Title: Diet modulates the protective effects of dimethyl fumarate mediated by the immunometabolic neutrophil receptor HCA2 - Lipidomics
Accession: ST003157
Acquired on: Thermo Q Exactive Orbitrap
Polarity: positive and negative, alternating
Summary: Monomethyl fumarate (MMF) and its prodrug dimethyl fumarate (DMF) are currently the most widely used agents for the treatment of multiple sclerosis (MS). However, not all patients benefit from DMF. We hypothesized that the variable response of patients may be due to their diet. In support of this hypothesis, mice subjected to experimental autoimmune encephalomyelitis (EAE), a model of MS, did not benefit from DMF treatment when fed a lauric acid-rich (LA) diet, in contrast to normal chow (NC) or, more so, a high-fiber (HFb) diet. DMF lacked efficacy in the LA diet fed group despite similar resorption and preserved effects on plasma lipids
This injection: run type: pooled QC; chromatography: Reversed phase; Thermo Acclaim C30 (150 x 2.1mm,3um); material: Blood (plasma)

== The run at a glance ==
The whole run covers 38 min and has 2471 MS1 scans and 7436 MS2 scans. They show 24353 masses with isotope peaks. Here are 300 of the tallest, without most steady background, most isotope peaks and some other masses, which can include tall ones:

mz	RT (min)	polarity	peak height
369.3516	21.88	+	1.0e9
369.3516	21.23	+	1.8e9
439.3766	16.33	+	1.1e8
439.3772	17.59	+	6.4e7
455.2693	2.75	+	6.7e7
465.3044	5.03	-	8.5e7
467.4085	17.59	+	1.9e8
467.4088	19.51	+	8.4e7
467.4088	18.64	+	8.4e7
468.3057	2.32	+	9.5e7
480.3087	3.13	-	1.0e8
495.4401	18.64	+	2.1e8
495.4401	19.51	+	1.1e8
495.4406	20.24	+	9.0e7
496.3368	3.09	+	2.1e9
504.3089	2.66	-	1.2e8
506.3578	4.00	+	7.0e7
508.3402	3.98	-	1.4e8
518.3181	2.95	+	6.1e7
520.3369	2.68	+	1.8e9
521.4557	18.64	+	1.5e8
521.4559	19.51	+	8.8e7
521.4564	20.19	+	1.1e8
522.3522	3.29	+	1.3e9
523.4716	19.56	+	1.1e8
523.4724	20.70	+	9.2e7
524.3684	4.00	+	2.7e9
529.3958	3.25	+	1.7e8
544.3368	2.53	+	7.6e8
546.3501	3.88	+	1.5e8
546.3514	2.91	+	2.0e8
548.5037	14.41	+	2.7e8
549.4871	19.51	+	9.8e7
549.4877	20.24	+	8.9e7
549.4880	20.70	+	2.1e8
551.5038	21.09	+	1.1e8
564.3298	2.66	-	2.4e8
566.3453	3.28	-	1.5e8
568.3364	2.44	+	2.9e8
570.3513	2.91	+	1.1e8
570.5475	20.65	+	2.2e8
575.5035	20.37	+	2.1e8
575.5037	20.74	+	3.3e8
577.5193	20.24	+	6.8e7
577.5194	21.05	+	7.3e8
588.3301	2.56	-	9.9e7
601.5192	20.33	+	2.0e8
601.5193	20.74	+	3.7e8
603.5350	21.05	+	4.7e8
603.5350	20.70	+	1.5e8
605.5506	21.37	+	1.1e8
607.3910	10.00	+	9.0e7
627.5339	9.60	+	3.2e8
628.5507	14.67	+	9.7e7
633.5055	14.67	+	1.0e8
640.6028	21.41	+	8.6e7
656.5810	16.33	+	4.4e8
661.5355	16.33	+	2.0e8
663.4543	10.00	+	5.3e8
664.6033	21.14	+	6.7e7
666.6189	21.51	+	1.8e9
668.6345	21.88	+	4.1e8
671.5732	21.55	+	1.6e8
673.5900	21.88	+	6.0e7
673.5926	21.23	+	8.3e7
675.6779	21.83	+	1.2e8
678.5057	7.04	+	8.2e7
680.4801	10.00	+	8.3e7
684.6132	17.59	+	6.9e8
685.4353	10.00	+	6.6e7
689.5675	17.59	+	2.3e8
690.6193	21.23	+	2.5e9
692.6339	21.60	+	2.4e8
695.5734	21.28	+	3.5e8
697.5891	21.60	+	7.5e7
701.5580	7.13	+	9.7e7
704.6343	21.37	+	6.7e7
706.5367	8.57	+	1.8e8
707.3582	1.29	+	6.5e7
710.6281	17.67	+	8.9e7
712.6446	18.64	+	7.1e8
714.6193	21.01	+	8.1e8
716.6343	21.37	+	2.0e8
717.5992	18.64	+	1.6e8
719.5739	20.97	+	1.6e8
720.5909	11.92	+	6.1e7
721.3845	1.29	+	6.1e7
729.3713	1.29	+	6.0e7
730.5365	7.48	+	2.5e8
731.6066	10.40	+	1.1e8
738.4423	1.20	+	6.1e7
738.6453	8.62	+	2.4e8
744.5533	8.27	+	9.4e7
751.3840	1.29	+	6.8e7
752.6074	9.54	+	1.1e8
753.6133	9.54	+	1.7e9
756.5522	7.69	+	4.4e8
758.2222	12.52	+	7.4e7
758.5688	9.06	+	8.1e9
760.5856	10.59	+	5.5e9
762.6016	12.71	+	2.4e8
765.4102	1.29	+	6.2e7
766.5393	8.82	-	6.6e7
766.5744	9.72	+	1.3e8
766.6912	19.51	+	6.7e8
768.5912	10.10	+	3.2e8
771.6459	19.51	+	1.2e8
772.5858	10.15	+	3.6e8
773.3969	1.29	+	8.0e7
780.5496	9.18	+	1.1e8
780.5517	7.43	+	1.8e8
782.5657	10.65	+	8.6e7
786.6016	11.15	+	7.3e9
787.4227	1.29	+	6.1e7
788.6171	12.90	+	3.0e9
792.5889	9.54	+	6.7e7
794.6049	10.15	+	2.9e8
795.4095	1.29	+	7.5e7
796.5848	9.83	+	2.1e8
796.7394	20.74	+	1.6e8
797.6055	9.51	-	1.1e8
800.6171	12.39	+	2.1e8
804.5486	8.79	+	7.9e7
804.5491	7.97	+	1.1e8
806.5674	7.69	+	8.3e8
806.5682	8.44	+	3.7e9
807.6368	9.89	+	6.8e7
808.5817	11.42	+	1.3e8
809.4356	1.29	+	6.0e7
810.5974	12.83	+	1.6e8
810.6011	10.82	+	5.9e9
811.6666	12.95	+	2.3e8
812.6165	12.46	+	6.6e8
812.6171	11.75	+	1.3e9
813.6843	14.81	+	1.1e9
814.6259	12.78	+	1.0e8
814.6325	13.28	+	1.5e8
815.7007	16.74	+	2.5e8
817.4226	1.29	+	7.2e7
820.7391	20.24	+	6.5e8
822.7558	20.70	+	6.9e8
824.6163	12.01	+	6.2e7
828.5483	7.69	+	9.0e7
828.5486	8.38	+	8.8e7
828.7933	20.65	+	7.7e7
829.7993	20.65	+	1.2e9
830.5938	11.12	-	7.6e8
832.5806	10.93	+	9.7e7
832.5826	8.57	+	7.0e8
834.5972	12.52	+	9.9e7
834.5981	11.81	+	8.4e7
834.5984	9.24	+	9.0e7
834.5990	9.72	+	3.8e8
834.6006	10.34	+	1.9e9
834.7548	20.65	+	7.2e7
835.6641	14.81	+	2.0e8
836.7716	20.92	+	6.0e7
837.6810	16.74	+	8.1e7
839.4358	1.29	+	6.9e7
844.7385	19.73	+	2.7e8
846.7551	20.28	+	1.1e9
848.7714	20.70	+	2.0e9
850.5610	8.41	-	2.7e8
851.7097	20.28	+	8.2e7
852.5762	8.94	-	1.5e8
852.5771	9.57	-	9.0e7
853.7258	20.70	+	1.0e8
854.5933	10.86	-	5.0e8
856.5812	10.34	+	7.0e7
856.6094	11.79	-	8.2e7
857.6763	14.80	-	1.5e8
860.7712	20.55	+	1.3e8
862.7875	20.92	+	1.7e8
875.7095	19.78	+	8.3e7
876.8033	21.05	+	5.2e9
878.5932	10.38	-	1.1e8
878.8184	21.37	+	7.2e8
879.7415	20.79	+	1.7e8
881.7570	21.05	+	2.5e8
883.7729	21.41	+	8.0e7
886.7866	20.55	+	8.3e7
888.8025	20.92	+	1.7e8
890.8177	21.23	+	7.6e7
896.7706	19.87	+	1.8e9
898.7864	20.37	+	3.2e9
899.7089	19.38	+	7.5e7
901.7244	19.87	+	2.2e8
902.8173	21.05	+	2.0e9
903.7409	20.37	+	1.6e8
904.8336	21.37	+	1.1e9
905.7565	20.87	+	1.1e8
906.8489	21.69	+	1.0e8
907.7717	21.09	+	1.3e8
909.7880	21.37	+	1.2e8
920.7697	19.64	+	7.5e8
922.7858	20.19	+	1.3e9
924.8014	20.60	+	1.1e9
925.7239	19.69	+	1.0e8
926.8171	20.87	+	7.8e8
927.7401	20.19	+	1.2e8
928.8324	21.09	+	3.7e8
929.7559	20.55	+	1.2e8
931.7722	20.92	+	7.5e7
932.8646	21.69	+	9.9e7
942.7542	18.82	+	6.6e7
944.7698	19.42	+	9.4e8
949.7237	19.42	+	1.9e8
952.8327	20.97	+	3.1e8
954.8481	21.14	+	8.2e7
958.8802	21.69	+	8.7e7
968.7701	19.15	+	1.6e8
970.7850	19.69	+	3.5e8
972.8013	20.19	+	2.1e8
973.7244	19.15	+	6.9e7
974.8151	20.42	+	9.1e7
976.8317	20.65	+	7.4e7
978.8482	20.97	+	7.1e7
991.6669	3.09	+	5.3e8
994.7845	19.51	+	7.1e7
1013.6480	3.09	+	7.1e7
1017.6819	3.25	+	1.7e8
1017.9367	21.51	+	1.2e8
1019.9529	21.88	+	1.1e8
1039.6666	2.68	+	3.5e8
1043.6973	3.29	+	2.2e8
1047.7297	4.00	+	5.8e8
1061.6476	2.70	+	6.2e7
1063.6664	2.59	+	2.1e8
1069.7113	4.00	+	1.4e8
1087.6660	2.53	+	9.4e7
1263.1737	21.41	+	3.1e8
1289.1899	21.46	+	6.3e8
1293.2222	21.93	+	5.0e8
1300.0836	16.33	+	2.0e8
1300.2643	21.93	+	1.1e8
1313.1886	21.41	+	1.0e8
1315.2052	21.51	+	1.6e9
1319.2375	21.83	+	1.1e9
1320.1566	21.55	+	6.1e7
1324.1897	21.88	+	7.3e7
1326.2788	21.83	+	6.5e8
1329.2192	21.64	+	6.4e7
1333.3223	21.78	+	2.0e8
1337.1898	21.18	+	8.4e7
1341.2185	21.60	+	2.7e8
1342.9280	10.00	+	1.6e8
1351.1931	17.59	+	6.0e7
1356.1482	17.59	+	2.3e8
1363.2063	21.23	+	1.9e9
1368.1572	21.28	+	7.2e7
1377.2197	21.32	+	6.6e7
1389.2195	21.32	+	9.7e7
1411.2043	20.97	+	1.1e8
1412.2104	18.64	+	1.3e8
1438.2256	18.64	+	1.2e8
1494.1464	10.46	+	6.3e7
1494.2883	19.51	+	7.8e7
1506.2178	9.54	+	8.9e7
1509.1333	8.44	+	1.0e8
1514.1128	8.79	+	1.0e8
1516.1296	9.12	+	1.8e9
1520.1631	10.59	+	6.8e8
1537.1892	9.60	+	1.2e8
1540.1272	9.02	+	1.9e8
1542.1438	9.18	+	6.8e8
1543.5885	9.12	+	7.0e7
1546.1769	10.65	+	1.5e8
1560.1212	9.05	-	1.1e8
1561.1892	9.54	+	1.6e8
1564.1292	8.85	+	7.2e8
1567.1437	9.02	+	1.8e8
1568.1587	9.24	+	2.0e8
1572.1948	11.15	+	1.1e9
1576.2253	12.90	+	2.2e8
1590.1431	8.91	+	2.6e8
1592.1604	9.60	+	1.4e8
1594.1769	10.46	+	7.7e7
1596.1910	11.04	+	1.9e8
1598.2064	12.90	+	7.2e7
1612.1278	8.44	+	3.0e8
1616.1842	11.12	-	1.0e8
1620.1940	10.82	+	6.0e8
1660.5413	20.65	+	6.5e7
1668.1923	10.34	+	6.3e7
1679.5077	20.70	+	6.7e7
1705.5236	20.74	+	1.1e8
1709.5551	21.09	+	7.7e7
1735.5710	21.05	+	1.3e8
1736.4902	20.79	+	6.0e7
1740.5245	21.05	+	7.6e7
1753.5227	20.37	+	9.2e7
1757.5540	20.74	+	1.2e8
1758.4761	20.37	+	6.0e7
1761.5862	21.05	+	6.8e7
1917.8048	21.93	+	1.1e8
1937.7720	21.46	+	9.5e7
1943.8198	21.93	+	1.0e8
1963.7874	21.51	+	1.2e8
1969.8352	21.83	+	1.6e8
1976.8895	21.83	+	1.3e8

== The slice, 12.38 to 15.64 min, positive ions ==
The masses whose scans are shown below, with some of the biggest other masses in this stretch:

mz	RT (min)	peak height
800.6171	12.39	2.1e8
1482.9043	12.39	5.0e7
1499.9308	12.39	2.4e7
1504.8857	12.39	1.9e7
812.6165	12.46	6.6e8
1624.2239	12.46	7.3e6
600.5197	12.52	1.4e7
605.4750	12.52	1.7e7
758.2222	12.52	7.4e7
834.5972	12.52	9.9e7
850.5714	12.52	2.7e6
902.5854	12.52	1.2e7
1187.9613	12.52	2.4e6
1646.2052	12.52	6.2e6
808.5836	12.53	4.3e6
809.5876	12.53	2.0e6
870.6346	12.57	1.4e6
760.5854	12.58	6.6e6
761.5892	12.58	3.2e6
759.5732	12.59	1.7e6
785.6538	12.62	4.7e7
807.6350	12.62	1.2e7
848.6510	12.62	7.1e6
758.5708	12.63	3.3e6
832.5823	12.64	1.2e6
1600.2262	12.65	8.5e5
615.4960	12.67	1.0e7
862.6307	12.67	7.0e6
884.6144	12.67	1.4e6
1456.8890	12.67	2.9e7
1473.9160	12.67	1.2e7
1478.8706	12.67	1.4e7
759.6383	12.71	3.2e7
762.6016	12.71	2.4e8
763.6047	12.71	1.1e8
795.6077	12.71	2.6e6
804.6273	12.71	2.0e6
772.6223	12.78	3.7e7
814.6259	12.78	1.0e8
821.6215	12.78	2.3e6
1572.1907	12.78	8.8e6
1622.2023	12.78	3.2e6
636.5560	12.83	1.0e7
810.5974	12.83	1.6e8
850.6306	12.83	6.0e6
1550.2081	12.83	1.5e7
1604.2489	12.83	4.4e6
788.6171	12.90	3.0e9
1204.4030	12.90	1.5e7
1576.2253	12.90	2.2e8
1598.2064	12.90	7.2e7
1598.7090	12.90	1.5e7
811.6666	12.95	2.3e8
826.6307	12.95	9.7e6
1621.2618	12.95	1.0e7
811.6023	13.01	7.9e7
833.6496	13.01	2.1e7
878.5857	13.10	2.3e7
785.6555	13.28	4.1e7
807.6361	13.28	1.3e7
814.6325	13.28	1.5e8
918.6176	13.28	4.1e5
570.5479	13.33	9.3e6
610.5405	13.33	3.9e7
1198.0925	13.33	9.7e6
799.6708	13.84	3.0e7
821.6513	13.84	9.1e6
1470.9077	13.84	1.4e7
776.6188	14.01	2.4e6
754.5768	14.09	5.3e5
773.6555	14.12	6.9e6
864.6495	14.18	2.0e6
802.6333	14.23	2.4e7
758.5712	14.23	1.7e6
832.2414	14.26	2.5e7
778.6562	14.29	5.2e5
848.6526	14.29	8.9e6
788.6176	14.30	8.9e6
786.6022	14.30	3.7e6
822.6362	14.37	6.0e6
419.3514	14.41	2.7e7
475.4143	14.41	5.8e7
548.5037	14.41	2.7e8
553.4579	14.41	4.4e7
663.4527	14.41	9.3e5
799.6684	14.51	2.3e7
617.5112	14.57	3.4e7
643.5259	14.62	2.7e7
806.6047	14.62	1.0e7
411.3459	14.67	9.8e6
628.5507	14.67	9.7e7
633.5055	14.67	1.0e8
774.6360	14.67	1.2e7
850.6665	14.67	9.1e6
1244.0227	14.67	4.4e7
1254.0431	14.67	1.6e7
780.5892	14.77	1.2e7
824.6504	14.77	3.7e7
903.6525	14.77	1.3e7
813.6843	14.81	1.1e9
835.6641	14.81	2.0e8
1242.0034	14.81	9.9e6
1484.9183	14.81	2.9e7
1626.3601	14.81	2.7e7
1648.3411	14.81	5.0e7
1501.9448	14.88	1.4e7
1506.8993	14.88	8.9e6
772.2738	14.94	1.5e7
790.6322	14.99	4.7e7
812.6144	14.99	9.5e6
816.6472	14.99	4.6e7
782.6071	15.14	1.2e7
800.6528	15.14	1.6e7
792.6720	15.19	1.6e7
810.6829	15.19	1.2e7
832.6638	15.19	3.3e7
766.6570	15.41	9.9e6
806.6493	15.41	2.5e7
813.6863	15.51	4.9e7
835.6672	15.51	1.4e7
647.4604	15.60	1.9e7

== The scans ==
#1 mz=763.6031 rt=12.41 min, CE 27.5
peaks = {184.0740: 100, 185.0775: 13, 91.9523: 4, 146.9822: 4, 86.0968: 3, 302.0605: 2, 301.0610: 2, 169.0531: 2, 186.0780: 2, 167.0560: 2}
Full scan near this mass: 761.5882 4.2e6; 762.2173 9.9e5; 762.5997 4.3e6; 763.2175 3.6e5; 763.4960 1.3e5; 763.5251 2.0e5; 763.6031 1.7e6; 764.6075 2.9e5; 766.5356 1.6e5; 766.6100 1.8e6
Probably PC 34:0, C42H84NO8P, as [M+H]+. The selected precursor is its M+1 isotope peak. (p = 0.85)

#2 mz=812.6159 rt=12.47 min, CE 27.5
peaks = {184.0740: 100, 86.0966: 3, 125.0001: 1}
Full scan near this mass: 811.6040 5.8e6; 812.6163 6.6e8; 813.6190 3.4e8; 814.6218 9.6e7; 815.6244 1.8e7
[M+H]+ of PC 38:3, C46H86NO8P. (p = 0.96).
Peak formulas, by exact mass:
- 184.0740 C5H15NO4P+

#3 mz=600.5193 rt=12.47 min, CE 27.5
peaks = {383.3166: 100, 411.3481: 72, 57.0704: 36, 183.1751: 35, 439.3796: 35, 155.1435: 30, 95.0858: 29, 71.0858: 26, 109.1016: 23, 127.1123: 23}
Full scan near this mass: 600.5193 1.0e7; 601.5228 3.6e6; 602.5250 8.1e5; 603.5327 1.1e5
[M+NH4]+ of TG 32:0, C35H66O6 (rule-based lipid annotation).
Peak formulas, by exact mass:
- 57.0704 C4H9+
- 71.0858 C5H11+
- 95.0858 C7H11+
- 109.1016 C8H13+
- 127.1123 C8H15O+
- 155.1435 C10H19O+
- 183.1751 C12H23O+
- 383.3166 C23H43O4+
- 411.3481 C25H47O4+ (C10H23NO2 lost)
- 439.3796 C27H51O4+ (C8H19NO2 lost)

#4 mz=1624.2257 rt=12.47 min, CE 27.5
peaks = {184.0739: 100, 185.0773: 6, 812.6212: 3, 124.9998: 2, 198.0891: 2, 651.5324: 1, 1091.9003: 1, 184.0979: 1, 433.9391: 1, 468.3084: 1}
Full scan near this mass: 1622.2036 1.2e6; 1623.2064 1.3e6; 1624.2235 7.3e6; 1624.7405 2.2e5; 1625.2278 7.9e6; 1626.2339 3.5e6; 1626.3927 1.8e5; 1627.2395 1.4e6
Appears at about the same time as scan 2, and the two masses fit one molecule, C46H86NO8P, as [M+H]+ there and [2M+H]+ here. Probably PC 38:3, C46H86NO8P, as [2M+H]+. Another ion of the same compound would help confirm this. (p = 0.76).
Peak formulas, by exact mass:
- 184.0739 C5H15NO4P+

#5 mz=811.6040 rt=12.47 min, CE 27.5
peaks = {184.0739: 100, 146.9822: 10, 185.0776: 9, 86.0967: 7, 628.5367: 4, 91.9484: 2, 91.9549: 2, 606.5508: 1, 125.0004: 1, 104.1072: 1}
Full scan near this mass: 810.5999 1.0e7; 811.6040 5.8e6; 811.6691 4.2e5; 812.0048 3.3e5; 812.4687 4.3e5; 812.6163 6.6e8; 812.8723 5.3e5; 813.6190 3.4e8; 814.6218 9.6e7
Probably PC 38:4, C46H84NO8P, as [M+H]+. The selected precursor is its M+1 isotope peak. (p = 0.86)

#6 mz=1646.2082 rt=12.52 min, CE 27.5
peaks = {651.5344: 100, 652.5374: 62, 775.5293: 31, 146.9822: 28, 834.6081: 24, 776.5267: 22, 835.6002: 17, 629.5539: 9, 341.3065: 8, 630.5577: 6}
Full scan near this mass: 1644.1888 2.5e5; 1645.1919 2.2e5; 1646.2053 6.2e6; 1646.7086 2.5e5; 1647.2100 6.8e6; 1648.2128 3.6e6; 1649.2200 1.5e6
Comes out with scan 2, and together they fit one molecule, C46H86NO8P, as [M+H]+ there and [2M+Na]+ here. The ion is then C92H172N2NaO16P2+.

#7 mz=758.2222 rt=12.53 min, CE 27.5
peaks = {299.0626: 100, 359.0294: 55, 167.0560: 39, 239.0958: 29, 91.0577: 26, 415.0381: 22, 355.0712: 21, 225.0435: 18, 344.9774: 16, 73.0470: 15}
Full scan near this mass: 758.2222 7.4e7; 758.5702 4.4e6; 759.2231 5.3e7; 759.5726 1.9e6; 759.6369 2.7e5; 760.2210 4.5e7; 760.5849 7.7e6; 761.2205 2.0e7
Reads as siloxane background ion. (p = 0.95)

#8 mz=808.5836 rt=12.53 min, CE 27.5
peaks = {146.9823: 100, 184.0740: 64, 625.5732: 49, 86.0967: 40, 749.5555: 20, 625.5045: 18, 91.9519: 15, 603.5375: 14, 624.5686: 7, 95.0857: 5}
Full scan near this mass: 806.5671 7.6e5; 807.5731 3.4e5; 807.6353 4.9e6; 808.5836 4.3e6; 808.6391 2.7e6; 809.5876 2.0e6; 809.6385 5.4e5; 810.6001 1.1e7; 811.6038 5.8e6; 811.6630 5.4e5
Tentatively the lipid PC 36:2 (C44H84NO8P, [M+Na]+). This scan alone may not settle the call. (p = 0.66).
Peak formulas, by exact mass:
- 86.0967 C5H12N+
- 95.0857 C7H11+
- 146.9823 C2H5NaO4P+
- 749.5555 C44H78O7P+

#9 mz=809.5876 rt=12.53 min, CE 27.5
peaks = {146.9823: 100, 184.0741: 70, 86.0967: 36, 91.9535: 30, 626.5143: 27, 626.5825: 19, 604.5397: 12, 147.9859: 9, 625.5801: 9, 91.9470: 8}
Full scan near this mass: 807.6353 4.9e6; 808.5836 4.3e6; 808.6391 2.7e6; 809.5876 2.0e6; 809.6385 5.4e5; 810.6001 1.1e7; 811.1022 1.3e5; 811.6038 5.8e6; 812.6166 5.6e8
Tentatively the lipid PC 36:2 (C44H84NO8P, [M+Na]+). The selected precursor is its M+1 isotope peak. (p = 0.61)

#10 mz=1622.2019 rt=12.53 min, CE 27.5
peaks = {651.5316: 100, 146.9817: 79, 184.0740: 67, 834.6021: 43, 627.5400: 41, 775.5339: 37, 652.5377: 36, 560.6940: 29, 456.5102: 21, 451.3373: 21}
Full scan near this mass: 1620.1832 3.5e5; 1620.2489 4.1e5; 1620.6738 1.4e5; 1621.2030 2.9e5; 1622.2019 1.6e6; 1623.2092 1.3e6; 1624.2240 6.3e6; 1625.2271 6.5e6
Ion formula C90H172N2NaO16P2+; adduct and structure open. Another ion of the same compound would help confirm this. Much of the strong signal is not assigned to this ion.

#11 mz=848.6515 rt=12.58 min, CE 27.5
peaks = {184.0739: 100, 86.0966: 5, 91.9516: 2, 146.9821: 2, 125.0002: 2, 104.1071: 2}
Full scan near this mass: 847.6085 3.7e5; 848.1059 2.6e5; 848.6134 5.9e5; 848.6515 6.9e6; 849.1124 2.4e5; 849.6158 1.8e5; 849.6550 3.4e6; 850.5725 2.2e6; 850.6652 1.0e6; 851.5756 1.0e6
ether phosphatidylcholine; PC O-42:6; C50H90NO7P; [M+H]+. Only the total of carbons and double bonds is known.
Peak formulas, by exact mass:
- 86.0966 C5H12N+
- 184.0739 C5H15NO4P+

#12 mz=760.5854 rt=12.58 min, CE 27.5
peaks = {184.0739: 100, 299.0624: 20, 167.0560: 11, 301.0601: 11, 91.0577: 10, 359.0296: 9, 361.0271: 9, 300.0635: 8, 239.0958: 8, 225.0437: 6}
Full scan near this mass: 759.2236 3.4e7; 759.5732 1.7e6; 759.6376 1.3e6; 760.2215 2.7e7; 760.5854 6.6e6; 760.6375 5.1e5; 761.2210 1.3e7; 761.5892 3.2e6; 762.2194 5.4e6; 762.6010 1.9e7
Ion C42H83NO8P+, likely [M+H]+ of C42H82NO8P; structure open. (p = 0.93) Likely class: Glycerophospholipids. The spectrum may be mixed.
Peak formulas, by exact mass:
- 184.0739 C5H15NO4P+

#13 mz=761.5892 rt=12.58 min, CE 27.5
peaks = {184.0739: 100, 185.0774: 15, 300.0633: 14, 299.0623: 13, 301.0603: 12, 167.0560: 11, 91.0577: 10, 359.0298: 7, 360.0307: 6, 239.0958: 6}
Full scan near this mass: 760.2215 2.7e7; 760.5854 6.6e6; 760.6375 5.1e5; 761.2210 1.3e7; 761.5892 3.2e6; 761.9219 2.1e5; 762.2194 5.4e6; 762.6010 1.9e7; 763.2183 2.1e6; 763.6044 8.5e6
Probably PC 34:1, C42H82NO8P, as [M+H]+. The selected precursor is its M+1 isotope peak. (p = 0.87) The spectrum may be mixed.

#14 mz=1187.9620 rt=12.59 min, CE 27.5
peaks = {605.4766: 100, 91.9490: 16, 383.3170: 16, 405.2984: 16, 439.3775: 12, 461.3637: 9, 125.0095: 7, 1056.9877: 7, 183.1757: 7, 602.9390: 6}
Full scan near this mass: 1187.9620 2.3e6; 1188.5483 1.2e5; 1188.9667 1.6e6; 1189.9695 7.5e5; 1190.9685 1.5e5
Elutes with scan 3, and the two masses fit one molecule, C35H66O6, as [M+NH4]+ there and [2M+Na]+ here. That would make the ion C70H132NaO12+.

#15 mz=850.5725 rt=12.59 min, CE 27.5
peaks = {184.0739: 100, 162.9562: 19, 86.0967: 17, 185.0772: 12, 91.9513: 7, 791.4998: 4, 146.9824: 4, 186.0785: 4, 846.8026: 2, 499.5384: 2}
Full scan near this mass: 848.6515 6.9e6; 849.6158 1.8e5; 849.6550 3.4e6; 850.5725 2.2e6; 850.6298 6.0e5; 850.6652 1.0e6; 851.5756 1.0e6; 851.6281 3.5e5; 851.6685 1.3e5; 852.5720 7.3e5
Elutes with scan 2, and the two masses fit one molecule, C46H86NO8P, as [M+H]+ there and [M+K]+ here. Probably PC 38:3, C46H86NO8P, as [M+K]+. Another ion of the same compound would help confirm this. (p = 0.88).
Peak formulas, by exact mass:
- 86.0967 C5H12N+
- 162.9562 C2H5KO4P+
- 791.4998 C43H77KO8P+ (C3H9N lost)

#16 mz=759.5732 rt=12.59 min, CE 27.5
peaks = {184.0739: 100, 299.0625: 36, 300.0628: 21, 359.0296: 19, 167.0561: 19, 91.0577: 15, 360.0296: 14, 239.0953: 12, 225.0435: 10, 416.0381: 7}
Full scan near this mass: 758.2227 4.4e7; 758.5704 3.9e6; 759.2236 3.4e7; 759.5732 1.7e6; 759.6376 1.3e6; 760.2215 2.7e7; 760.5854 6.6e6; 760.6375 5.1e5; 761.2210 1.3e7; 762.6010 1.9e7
Probably PC 34:2, C42H80NO8P, as [M+H]+. The selected precursor is its M+1 isotope peak. (p = 0.83) The spectrum may be mixed.

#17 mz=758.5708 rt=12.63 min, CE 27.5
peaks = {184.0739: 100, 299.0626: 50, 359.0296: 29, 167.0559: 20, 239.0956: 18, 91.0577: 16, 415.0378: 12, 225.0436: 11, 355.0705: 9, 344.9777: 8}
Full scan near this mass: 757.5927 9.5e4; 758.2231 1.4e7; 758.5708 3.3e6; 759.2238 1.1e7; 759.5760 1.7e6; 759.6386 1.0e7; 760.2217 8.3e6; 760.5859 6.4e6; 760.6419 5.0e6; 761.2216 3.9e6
Ion C42H81NO8P+, likely [M+H]+ of C42H80NO8P; structure open. The spectrum may be mixed.

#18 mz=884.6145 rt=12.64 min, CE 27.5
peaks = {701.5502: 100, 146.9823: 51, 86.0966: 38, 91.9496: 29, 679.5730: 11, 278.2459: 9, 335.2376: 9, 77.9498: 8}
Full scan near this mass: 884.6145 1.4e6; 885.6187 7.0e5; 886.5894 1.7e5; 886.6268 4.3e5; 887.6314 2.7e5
Ion C50H88NNaO8P+, likely [M+Na]+ of C50H88NO8P; structure open. (p = 0.91). Likely class: Glycerophospholipids. This scan alone may not settle the call.
Peak formulas, by exact mass:
- 86.0966 C5H12N+
- 146.9823 C2H5NaO4P+
- 278.2459 C16H33NNaO+

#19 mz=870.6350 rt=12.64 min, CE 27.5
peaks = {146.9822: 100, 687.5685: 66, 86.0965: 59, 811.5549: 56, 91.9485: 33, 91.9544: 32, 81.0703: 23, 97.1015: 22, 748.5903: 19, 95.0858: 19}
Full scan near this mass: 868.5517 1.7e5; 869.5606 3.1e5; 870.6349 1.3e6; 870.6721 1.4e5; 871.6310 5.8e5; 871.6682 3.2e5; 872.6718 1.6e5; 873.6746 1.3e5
Elutes with scan 11, and together they fit one molecule, C50H90NO7P, as [M+H]+ there and [M+Na]+ here. Probably PC O-42:6, C50H90NO7P, as [M+Na]+. Another ion of the same compound would help confirm this. (p = 0.70).
Peak formulas, by exact mass:
- 81.0703 C6H9+
- 86.0965 C5H12N+
- 95.0858 C7H11+
- 97.1015 C7H13+
- 146.9822 C2H5NaO4P+

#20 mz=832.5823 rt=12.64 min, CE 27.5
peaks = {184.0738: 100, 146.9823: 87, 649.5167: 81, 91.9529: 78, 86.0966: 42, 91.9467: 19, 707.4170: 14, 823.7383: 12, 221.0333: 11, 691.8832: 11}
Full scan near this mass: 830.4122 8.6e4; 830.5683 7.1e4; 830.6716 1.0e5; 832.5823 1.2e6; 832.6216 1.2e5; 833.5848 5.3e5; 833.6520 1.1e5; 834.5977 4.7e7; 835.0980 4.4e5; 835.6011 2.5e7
Ion formula C46H84NNaO8P+; adduct and structure open. (p = 0.95). Likely class: Glycerophospholipids. This scan alone may not settle the call.
Peak formulas, by exact mass:
- 86.0966 C5H12N+
- 146.9823 C2H5NaO4P+
- 221.0333 C9H11NaO3P+

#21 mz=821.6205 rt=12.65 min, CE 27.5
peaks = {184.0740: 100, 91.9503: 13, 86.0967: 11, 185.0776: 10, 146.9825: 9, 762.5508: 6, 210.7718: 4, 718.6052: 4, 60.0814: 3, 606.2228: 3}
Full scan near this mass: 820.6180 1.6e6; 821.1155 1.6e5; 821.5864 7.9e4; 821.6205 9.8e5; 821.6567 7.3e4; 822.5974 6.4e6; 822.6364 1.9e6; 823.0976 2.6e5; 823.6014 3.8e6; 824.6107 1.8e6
Probably PC O-40:6, C48H86NO7P, as [M+H]+. The selected precursor is its M+1 isotope peak. (p = 0.76)

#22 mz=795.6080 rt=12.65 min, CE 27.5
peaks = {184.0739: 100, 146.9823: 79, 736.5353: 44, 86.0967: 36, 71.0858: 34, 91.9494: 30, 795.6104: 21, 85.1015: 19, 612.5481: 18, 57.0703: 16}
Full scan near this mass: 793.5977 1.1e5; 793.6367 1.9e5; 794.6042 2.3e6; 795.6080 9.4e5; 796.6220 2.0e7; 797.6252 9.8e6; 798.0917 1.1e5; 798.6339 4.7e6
Probably PC O-38:5, C46H84NO7P, as [M+H]+. The selected precursor is its M+1 isotope peak. (p = 0.79)

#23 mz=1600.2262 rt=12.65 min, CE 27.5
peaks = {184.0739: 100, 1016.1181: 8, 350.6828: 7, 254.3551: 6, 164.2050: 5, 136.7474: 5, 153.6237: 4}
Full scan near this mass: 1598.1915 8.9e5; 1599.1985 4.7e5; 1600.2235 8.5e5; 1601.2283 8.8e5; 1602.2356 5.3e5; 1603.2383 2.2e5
Best ion formula, uncertain: C90H173N2O16P2+.
Peak formulas, by exact mass:
- 184.0739 C5H15NO4P+

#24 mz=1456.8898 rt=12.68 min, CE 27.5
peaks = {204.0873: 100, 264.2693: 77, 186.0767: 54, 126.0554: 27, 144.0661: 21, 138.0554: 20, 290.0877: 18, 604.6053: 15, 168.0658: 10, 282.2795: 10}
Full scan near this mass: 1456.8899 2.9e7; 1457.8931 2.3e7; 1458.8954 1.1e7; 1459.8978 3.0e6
Ion C71H130N3O27+, likely [M+H]+ of C71H129N3O27; structure open. (p = 0.88). Likely class: Sphingolipids.
Structure candidates for C71H129N3O27 [M+H]+, most likely first:
- 0.46 CCCCCCCCCCCCCC=CC(O)C(COC1OC(CO)C(OC2OC(CO)C(OC3OC(CO)C(O)C(O)C3NC(C)=O)C(OC3(C(=O)O)CC(O)C(NC(=O)CO)C(C(O)C(O)CO)O3)C2O)C(O)C1O)NC(=O)CCCCCCCCCCCCCCCCCCCCC
- 0.54 other
Peak formulas, by exact mass:
- 126.0554 C6H8NO2+
- 138.0554 C7H8NO2+
- 144.0661 C6H10NO3+
- 168.0658 C8H10NO3+
- 186.0767 C8H12NO4+
- 204.0873 C8H14NO5+
- 264.2693 C18H34N+
- 282.2795 C18H36NO+
- 290.0877 C11H16NO8+

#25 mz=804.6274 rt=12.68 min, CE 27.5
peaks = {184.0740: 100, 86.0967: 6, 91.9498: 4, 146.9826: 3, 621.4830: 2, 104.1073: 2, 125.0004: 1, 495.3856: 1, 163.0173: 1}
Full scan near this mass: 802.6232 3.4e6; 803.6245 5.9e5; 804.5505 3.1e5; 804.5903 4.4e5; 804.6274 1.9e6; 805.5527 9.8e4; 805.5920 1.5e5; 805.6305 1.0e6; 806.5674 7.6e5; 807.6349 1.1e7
Probably PC 37:1, C45H88NO8P, as [M+H]+. The selected precursor is its M+2 isotope peak. (p = 0.72)

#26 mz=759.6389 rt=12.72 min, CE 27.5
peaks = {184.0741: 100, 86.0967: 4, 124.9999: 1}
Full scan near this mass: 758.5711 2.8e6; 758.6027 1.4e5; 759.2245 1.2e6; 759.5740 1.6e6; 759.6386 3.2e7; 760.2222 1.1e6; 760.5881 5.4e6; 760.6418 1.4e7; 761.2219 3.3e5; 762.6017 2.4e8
[M+H]+ of SM 38:1;O2, C43H87N2O6P. (p = 0.93).
Peak formulas, by exact mass:
- 86.0967 C5H12N+
- 184.0741 C5H15NO4P+

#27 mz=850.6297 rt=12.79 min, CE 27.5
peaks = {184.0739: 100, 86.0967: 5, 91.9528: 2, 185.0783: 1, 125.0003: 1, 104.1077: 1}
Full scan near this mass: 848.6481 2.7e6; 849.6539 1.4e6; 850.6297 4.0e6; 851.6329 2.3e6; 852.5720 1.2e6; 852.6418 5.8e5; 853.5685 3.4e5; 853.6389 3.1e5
Ion formula C49H89NO8P+; adduct and structure open. (p = 0.93). Likely class: Glycerophospholipids.
Peak formulas, by exact mass:
- 86.0967 C5H12N+
- 184.0739 C5H15NO4P+

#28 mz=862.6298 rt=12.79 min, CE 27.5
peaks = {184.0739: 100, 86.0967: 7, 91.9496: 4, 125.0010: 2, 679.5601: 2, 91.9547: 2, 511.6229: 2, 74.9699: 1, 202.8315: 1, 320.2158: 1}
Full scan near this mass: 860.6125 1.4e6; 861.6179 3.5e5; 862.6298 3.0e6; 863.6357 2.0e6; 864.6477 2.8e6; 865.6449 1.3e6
Elutes with scan 18, and the two masses fit one molecule, C50H88NO8P, as [M+Na]+ there and [M+H]+ here. Fragments are those of a phosphatidylcholine. Mass fits PC 42:6, C50H88NO8P, as [M+H]+.
Peak formulas, by exact mass:
- 86.0967 C5H12N+
- 184.0739 C5H15NO4P+

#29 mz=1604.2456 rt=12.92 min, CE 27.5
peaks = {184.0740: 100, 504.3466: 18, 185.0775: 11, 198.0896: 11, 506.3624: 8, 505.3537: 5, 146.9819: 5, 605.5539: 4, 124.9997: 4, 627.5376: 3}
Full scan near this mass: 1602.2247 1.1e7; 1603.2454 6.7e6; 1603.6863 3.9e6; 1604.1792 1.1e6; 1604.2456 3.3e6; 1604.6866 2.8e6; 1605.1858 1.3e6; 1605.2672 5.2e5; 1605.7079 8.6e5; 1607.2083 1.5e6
Probably PC 37:1, C45H88NO8P, as [2M+H]+. Another ion of the same compound would help confirm this. (p = 0.80) The spectrum may be mixed.
Peak formulas, by exact mass:
- 184.0740 C5H15NO4P+
- 198.0896 C6H17NO4P+

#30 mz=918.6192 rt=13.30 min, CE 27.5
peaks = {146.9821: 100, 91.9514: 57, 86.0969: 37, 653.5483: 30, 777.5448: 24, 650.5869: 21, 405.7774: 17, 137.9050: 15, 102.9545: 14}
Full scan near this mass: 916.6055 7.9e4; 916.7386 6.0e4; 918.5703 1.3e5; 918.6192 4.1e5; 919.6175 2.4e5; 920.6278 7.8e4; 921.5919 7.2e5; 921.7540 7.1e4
Best ion formula, uncertain: C50H90NNaO10P+. Another ion of the same compound would help confirm this. (p = 0.64).
Peak formulas, by exact mass:
- 86.0969 C5H12N+
- 146.9821 C2H5NaO4P+

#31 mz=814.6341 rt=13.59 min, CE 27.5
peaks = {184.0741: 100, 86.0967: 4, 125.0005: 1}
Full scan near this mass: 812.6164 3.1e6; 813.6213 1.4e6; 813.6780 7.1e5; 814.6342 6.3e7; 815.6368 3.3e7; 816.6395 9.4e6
Ion C46H89NO8P+, likely [M+H]+ of C46H88NO8P; structure open. (p = 0.95). Likely class: Glycerophospholipids.
Peak formulas, by exact mass:
- 184.0741 C5H15NO4P+

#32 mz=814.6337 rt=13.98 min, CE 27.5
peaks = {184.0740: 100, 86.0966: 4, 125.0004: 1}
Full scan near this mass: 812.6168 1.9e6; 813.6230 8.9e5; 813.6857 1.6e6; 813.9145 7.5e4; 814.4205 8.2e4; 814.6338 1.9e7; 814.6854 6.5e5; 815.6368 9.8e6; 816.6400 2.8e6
Ion C46H89NO8P+, likely [M+H]+ of C46H88NO8P; structure open. (p = 0.95). Likely class: Glycerophospholipids.
Peak formulas, by exact mass:
- 184.0740 C5H15NO4P+

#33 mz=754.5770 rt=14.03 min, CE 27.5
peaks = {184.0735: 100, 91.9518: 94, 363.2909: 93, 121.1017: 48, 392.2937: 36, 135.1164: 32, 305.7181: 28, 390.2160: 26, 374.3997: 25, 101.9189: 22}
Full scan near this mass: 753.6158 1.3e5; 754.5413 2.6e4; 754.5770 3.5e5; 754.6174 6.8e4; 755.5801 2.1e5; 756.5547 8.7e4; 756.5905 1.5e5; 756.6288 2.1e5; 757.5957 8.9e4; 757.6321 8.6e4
Ion formula C43H81NO7P+; adduct and structure open. (p = 0.99). Likely class: Glycerophospholipids.
Peak formulas, by exact mass:
- 121.1017 C9H13+
- 135.1164 C10H15+
- 184.0735 C5H15NO4P+
- 363.2909 C23H39O3+

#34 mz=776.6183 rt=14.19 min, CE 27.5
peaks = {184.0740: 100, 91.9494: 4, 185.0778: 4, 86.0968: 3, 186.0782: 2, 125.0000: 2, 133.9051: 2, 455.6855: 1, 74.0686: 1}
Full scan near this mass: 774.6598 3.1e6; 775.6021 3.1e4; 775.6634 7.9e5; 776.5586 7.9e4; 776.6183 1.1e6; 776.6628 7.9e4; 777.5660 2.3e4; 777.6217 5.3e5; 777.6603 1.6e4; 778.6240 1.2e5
[M+H]+ of PC 35:0, C43H86NO8P (rule-based lipid annotation).
Peak formulas, by exact mass:
- 184.0740 C5H15NO4P+

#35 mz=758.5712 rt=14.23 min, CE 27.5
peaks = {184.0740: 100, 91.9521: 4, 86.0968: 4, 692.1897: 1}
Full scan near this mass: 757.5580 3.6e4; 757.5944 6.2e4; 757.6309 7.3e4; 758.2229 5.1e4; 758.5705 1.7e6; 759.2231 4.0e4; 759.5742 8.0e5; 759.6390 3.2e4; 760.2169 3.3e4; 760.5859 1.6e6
[M+H]+ of PC 34:2, C42H80NO8P. (p = 0.92).
Peak formulas, by exact mass:
- 184.0740 C5H15NO4P+

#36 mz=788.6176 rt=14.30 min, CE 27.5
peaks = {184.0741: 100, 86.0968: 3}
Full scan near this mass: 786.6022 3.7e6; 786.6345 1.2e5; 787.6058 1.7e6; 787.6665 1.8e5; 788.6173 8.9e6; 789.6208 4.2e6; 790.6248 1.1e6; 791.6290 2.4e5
Ion C44H87NO8P+, likely [M+H]+ of C44H86NO8P; structure open. (p = 0.95). Likely class: Glycerophospholipids.
Peak formulas, by exact mass:
- 184.0741 C5H15NO4P+

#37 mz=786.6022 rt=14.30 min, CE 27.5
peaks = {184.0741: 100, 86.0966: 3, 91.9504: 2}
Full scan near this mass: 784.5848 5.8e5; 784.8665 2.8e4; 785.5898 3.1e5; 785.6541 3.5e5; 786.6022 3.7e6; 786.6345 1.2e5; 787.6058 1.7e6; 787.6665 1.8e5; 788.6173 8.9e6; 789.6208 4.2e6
Ion formula C44H85NO8P+; adduct and structure open. (p = 1.00). Likely class: Glycerophospholipids.
Peak formulas, by exact mass:
- 184.0741 C5H15NO4P+

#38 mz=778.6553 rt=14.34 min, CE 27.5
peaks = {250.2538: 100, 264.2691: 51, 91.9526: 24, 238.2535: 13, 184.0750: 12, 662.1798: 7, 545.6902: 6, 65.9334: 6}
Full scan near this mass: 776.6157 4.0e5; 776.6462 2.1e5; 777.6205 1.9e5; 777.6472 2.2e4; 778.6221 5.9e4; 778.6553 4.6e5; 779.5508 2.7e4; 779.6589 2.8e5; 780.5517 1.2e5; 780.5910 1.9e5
Ion C47H88NO7+, likely [M+H-H2O]+ of C47H89NO8; structure open. (p = 0.97).
Peak formulas, by exact mass:
- 238.2535 C16H32N+
- 250.2538 C17H32N+
- 264.2691 C18H34N+

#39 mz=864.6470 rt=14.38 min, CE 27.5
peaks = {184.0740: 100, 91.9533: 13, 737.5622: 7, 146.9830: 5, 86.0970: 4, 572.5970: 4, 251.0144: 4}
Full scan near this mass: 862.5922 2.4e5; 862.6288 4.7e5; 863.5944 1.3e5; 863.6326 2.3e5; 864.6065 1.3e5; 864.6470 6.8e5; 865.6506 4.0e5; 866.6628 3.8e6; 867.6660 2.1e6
Ion C50H91NO8P+, likely [M+H]+ of C50H90NO8P; structure open. (p = 0.97). Likely class: Glycerophospholipids.
Peak formulas, by exact mass:
- 86.0970 C5H12N+
- 184.0740 C5H15NO4P+
- 737.5622 C47H78O4P+

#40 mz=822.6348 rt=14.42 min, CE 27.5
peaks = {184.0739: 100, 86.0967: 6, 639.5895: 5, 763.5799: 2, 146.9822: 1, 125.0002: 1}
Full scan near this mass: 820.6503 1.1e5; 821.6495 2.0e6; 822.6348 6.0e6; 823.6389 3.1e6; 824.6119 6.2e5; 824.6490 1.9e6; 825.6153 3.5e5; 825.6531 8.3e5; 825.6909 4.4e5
ether phosphatidylcholine; PC O-40:5; C48H88NO7P; [M+H]+.
Peak formulas, by exact mass:
- 86.0967 C5H12N+
- 184.0739 C5H15NO4P+

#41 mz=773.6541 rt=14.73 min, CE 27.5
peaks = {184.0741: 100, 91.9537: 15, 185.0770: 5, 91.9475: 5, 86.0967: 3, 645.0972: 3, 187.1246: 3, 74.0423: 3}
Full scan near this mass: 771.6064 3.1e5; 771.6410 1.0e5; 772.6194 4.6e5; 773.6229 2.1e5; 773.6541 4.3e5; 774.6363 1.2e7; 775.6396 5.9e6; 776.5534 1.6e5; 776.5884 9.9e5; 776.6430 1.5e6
sphingomyelin; SM 39:1;O2; C44H89N2O6P; [M+H]+. Only the total of carbons and double bonds is known.
Peak formulas, by exact mass:
- 184.0741 C5H15NO4P+

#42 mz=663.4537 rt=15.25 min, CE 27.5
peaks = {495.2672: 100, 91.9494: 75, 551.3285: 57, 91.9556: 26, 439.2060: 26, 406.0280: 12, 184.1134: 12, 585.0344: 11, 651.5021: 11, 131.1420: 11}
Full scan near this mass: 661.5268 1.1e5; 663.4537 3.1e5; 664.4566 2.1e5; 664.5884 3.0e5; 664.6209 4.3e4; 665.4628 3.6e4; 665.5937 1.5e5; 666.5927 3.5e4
Likely Tris(2,4-di-tert-butylphenyl)phosphate, CC(C)(C)c1ccc(OP(=O)(Oc2ccc(C(C)(C)C)cc2C(C)(C)C)Oc2ccc(C(C)(C)C)cc2C(C)(C)C)c(C(C)(C)C)c1 (C42H63O4P, [M+H]+). This scan alone may not settle the call. (p = 0.74).
Structure candidates for C42H63O4P [M+H]+, most likely first:
- 0.74 Tris(2,4-di-tert-butylphenyl)phosphate, CC(C)(C)c1ccc(OP(=O)(Oc2ccc(C(C)(C)C)cc2C(C)(C)C)Oc2ccc(C(C)(C)C)cc2C(C)(C)C)c(C(C)(C)C)c1
- 0.04 tris(3,5-ditert-butylphenyl) phosphate, CC(C)(C)c1cc(OP(=O)(Oc2cc(C(C)(C)C)cc(C(C)(C)C)c2)Oc2cc(C(C)(C)C)cc(C(C)(C)C)c2)cc(C(C)(C)C)c1
- 0.22 other
Peak formulas, by exact mass:
- 439.2060 C26H32O4P+
- 495.2672 C30H40O4P+ (C12H24 lost)
- 551.3285 C34H48O4P+ (C8H16 lost)

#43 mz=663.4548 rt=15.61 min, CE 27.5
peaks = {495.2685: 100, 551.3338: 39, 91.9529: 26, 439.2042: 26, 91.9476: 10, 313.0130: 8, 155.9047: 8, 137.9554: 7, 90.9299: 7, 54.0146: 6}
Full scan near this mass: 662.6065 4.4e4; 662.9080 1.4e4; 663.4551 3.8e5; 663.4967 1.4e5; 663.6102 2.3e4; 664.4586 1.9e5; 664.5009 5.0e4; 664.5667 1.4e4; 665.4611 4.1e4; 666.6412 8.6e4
Likely Tris(2,4-di-tert-butylphenyl)phosphate, CC(C)(C)c1ccc(OP(=O)(Oc2ccc(C(C)(C)C)cc2C(C)(C)C)Oc2ccc(C(C)(C)C)cc2C(C)(C)C)c(C(C)(C)C)c1 (C42H63O4P, [M+H]+). This scan alone may not settle the call. (p = 0.74).
Structure candidates for C42H63O4P [M+H]+, most likely first:
- 0.74 Tris(2,4-di-tert-butylphenyl)phosphate, CC(C)(C)c1ccc(OP(=O)(Oc2ccc(C(C)(C)C)cc2C(C)(C)C)Oc2ccc(C(C)(C)C)cc2C(C)(C)C)c(C(C)(C)C)c1
- 0.04 tris(3,5-ditert-butylphenyl) phosphate, CC(C)(C)c1cc(OP(=O)(Oc2cc(C(C)(C)C)cc(C(C)(C)C)c2)Oc2cc(C(C)(C)C)cc(C(C)(C)C)c2)cc(C(C)(C)C)c1
- 0.22 other
Peak formulas, by exact mass:
- 439.2042 C26H32O4P+
- 495.2685 C30H40O4P+ (C12H24 lost)
- 551.3338 C34H48O4P+ (C8H16 lost)

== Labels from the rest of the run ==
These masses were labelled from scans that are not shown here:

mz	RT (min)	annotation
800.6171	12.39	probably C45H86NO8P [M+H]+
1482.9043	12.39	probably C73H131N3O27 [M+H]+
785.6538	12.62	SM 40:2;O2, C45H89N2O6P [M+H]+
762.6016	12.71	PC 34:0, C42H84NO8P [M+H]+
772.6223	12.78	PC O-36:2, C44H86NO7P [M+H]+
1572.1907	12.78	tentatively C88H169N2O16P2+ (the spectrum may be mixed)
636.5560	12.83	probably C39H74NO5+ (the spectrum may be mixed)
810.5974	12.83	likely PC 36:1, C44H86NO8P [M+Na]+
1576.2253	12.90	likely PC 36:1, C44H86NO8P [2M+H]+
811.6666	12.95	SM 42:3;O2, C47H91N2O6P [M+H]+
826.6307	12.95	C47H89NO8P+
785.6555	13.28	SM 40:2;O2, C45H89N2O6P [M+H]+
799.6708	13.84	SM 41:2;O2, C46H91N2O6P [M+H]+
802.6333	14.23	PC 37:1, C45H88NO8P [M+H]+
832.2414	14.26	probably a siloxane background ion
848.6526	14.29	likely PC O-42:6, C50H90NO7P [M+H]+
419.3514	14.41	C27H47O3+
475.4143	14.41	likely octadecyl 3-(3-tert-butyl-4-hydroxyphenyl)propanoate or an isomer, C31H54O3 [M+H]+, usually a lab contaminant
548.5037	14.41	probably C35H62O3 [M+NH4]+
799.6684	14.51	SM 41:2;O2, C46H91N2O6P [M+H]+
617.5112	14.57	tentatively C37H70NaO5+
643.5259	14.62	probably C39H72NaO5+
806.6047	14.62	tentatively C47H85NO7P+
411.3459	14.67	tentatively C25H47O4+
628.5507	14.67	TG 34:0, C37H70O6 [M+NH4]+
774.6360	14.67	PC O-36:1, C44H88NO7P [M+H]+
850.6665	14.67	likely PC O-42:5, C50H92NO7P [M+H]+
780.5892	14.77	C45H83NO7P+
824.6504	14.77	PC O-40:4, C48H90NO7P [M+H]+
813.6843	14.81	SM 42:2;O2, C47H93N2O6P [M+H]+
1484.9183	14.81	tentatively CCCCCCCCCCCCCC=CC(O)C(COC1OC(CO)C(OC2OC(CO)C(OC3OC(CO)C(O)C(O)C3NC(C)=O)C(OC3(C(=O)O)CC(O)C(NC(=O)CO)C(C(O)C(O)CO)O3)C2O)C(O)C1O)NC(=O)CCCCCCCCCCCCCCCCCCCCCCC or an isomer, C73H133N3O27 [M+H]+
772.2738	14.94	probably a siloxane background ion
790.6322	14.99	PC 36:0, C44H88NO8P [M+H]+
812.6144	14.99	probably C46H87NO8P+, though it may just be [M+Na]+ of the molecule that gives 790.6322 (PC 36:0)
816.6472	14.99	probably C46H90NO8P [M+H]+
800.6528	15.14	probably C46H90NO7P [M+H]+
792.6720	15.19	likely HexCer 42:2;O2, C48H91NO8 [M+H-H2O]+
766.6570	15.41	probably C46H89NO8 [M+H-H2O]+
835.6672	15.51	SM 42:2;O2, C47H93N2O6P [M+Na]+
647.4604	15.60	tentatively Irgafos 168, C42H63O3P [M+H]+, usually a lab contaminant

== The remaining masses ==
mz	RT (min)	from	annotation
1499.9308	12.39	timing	probably [M+NH4]+ of the molecule that gives 1482.9043 (C73H131N3O27)
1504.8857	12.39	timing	probably [M+Na]+ of the molecule that gives 1482.9043 (C73H131N3O27)
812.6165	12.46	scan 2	PC 38:3, C46H86NO8P [M+H]+
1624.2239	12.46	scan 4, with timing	probably [2M+H]+ of the molecule that gives 812.6165 (PC 38:3)
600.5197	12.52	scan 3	TG 32:0, C35H66O6 [M+NH4]+
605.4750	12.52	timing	probably [M+Na]+ of the molecule that gives 600.5197 (TG 32:0)
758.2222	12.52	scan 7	probably a siloxane background ion
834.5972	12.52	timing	probably [M+Na]+ of the molecule that gives 812.6165 (PC 38:3)
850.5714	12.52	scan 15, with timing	probably [M+K]+ of the molecule that gives 812.6165 (PC 38:3)
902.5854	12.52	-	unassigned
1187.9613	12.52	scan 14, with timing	probably [2M+Na]+ of the molecule that gives 600.5197 (TG 32:0)
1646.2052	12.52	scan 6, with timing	probably [2M+Na]+ of the molecule that gives 812.6165 (PC 38:3)
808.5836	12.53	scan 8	tentatively PC 36:2, C44H84NO8P [M+Na]+
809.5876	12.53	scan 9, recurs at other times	perhaps an isotope peak of C44H84NNaO8P+ (perhaps background, or a peak's tail)
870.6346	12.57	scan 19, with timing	probably [M+Na]+ of the molecule that gives 848.6510 (PC O-42:6)
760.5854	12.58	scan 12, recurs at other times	probably C42H82NO8P [M+H]+ (the spectrum may be mixed) (perhaps background, or a peak's tail)
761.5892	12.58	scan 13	perhaps an isotope peak of C42H83NO8P+
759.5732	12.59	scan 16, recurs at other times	perhaps an isotope peak of C42H81NO8P+ (perhaps background, or a peak's tail)
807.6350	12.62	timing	probably [M+Na]+ of the molecule that gives 785.6538 (SM 40:2;O2)
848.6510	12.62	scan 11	PC O-42:6, C50H90NO7P [M+H]+
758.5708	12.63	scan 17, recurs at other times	probably C42H80NO8P [M+H]+ (the spectrum may be mixed) (perhaps background, or a peak's tail)
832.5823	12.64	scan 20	probably C46H84NNaO8P+
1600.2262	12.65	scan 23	tentatively C90H173N2O16P2+
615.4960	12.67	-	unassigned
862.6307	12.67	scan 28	PC 42:6, C50H88NO8P [M+H]+
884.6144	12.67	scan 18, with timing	probably [M+Na]+ of the molecule that gives 862.6307 (PC 42:6)
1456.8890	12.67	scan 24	probably C71H129N3O27 [M+H]+
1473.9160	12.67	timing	probably [M+NH4]+ of the molecule that gives 1456.8890 (C71H129N3O27)
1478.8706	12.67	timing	probably [M+Na]+ of the molecule that gives 1456.8890 (C71H129N3O27)
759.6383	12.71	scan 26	SM 38:1;O2, C43H87N2O6P [M+H]+
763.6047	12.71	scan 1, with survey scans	probably an isotope peak of 762.6016
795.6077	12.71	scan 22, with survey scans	probably an isotope peak of 794.6027
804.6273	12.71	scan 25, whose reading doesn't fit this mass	unassigned
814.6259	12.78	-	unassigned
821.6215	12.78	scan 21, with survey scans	probably an isotope peak of 820.6196
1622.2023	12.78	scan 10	probably C90H172N2NaO16P2+ (the spectrum may be mixed)
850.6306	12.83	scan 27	C49H89NO8P+
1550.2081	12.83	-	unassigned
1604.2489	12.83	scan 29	likely PC 37:1, C45H88NO8P [2M+H]+ (the spectrum may be mixed)
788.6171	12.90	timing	probably [M+H]+ of the molecule that gives 810.5974 (likely PC 36:1)
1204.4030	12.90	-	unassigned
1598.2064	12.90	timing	probably [2M+Na]+ of the molecule that gives 810.5974 (likely PC 36:1)
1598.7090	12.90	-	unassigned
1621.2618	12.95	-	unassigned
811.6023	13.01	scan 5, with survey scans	probably an isotope peak of 810.5974
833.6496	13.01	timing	probably [M+Na]+ of the molecule that gives 811.6666 (SM 42:3;O2)
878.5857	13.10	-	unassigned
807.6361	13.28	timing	probably [M+Na]+ of the molecule that gives 785.6555 (SM 40:2;O2)
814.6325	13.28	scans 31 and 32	probably C46H88NO8P [M+H]+
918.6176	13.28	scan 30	tentatively C50H90NNaO10P+
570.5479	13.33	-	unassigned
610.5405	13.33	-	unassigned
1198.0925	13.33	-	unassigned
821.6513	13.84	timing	probably [M+Na]+ of the molecule that gives 799.6708 (SM 41:2;O2)
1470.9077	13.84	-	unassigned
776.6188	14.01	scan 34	PC 35:0, C43H86NO8P [M+H]+
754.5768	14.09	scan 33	C43H81NO7P+
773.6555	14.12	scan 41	SM 39:1;O2, C44H89N2O6P [M+H]+
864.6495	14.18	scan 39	probably C50H90NO8P [M+H]+
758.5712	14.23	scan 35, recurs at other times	PC 34:2, C42H80NO8P [M+H]+ (perhaps background, or a peak's tail)
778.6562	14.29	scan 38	probably C47H89NO8 [M+H-H2O]+
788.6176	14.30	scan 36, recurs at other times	probably C44H86NO8P [M+H]+ (perhaps background, or a peak's tail)
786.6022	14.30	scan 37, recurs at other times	C44H85NO8P+ (perhaps background, or a peak's tail)
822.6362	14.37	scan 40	PC O-40:5, C48H88NO7P [M+H]+
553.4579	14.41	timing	probably [M+Na]+ of the molecule that gives 548.5037 (C35H62O3)
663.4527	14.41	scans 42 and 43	likely Tris(2,4-di-tert-butylphenyl)phosphate, C42H63O4P [M+H]+, usually a lab contaminant
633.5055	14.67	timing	probably [M+Na]+ of the molecule that gives 628.5507 (TG 34:0)
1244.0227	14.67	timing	probably [2M+Na]+ of the molecule that gives 628.5507 (TG 34:0)
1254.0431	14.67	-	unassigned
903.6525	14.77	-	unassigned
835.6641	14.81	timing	probably [M+Na]+ of the molecule that gives 813.6843 (SM 42:2;O2)
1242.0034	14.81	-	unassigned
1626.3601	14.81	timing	probably [2M+H]+ of the molecule that gives 813.6843 (SM 42:2;O2)
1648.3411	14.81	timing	probably [2M+Na]+ of the molecule that gives 813.6843 (SM 42:2;O2)
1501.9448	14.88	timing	probably [M+NH4]+ of the molecule that gives 1484.9183 (C73H133N3O27)
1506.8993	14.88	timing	probably [M+Na]+ of the molecule that gives 1484.9183 (C73H133N3O27)
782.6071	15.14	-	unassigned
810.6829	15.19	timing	probably [M+H]+ of the molecule that gives 792.6720 (likely HexCer 42:2;O2)
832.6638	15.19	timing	probably [M+Na]+ of the molecule that gives 792.6720 (likely HexCer 42:2;O2)
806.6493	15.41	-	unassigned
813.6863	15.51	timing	probably [M+H]+ of the molecule that gives 835.6672 (SM 42:2;O2)

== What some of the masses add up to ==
- At 12.39 min, 3 masses probably come from one molecule, C73H131N3O27: 1482.9043 [M+H]+, 1504.8857 [M+Na]+ and 1499.9308 [M+NH4]+.
- At 12.46 min, 5 masses probably come from one molecule, PC 38:3 (C46H86NO8P): 812.6165 [M+H]+, 834.5972 [M+Na]+, 850.5714 [M+K]+, 1624.2239 [2M+H]+ and 1646.2052 [2M+Na]+.
- At 12.52 min, 3 masses probably come from one molecule, TG 32:0 (C35H66O6): 600.5197 [M+NH4]+, 605.4750 [M+Na]+ and 1187.9613 [2M+Na]+.
- At 12.62 min, 2 masses probably come from one molecule, PC O-42:6 (C50H90NO7P): 848.6510 [M+H]+ and 870.6346 [M+Na]+.
- At 12.62 min, 2 masses probably come from one molecule, SM 40:2;O2 (C45H89N2O6P): 785.6538 [M+H]+ and 807.6350 [M+Na]+.
- At 12.67 min, 2 masses probably come from one molecule, PC 42:6 (C50H88NO8P): 862.6307 [M+H]+ and 884.6144 [M+Na]+.
- At 12.67 min, 3 masses probably come from one molecule, C71H129N3O27: 1456.8890 [M+H]+, 1478.8706 [M+Na]+ and 1473.9160 [M+NH4]+.
- At 12.83 min, 3 masses probably come from one molecule, likely PC 36:1 (C44H86NO8P): 810.5974 [M+Na]+, 788.6171 [M+H]+ and 1598.2064 [2M+Na]+.
- At 12.95 min, 2 masses probably come from one molecule, SM 42:3;O2 (C47H91N2O6P): 811.6666 [M+H]+ and 833.6496 [M+Na]+.
- At 13.28 min, 2 masses probably come from one molecule, SM 40:2;O2 (C45H89N2O6P): 785.6555 [M+H]+ and 807.6361 [M+Na]+.
- At 13.84 min, 2 masses probably come from one molecule, SM 41:2;O2 (C46H91N2O6P): 799.6708 [M+H]+ and 821.6513 [M+Na]+.
- At 14.41 min, 2 masses probably come from one molecule, C35H62O3: 548.5037 [M+NH4]+ and 553.4579 [M+Na]+.
- At 14.67 min, 3 masses probably come from one molecule, TG 34:0 (C37H70O6): 628.5507 [M+NH4]+, 633.5055 [M+Na]+ and 1244.0227 [2M+Na]+.
- At 14.81 min, 4 masses probably come from one molecule, SM 42:2;O2 (C47H93N2O6P): 813.6843 [M+H]+, 835.6641 [M+Na]+, 1626.3601 [2M+H]+ and 1648.3411 [2M+Na]+.
- At 14.81 min, 3 masses probably come from one molecule, tentatively CCCCCCCCCCCCCC=CC(O)C(COC1OC(CO)C(OC2OC(CO)C(OC3OC(CO)C(O)C(O)C3NC(C)=O)C(OC3(C(=O)O)CC(O)C(NC(=O)CO)C(C(O)C(O)CO)O3)C2O)C(O)C1O)NC(=O)CCCCCCCCCCCCCCCCCCCCCCC or an isomer (C73H133N3O27): 1484.9183 [M+H]+, 1506.8993 [M+Na]+ and 1501.9448 [M+NH4]+.
- At 15.19 min, 3 masses probably come from one molecule, likely HexCer 42:2;O2 (C48H91NO8): 792.6720 [M+H-H2O]+, 810.6829 [M+H]+ and 832.6638 [M+Na]+.
- At 15.51 min, 2 masses probably come from one molecule, SM 42:2;O2 (C47H93N2O6P): 835.6672 [M+Na]+ and 813.6863 [M+H]+.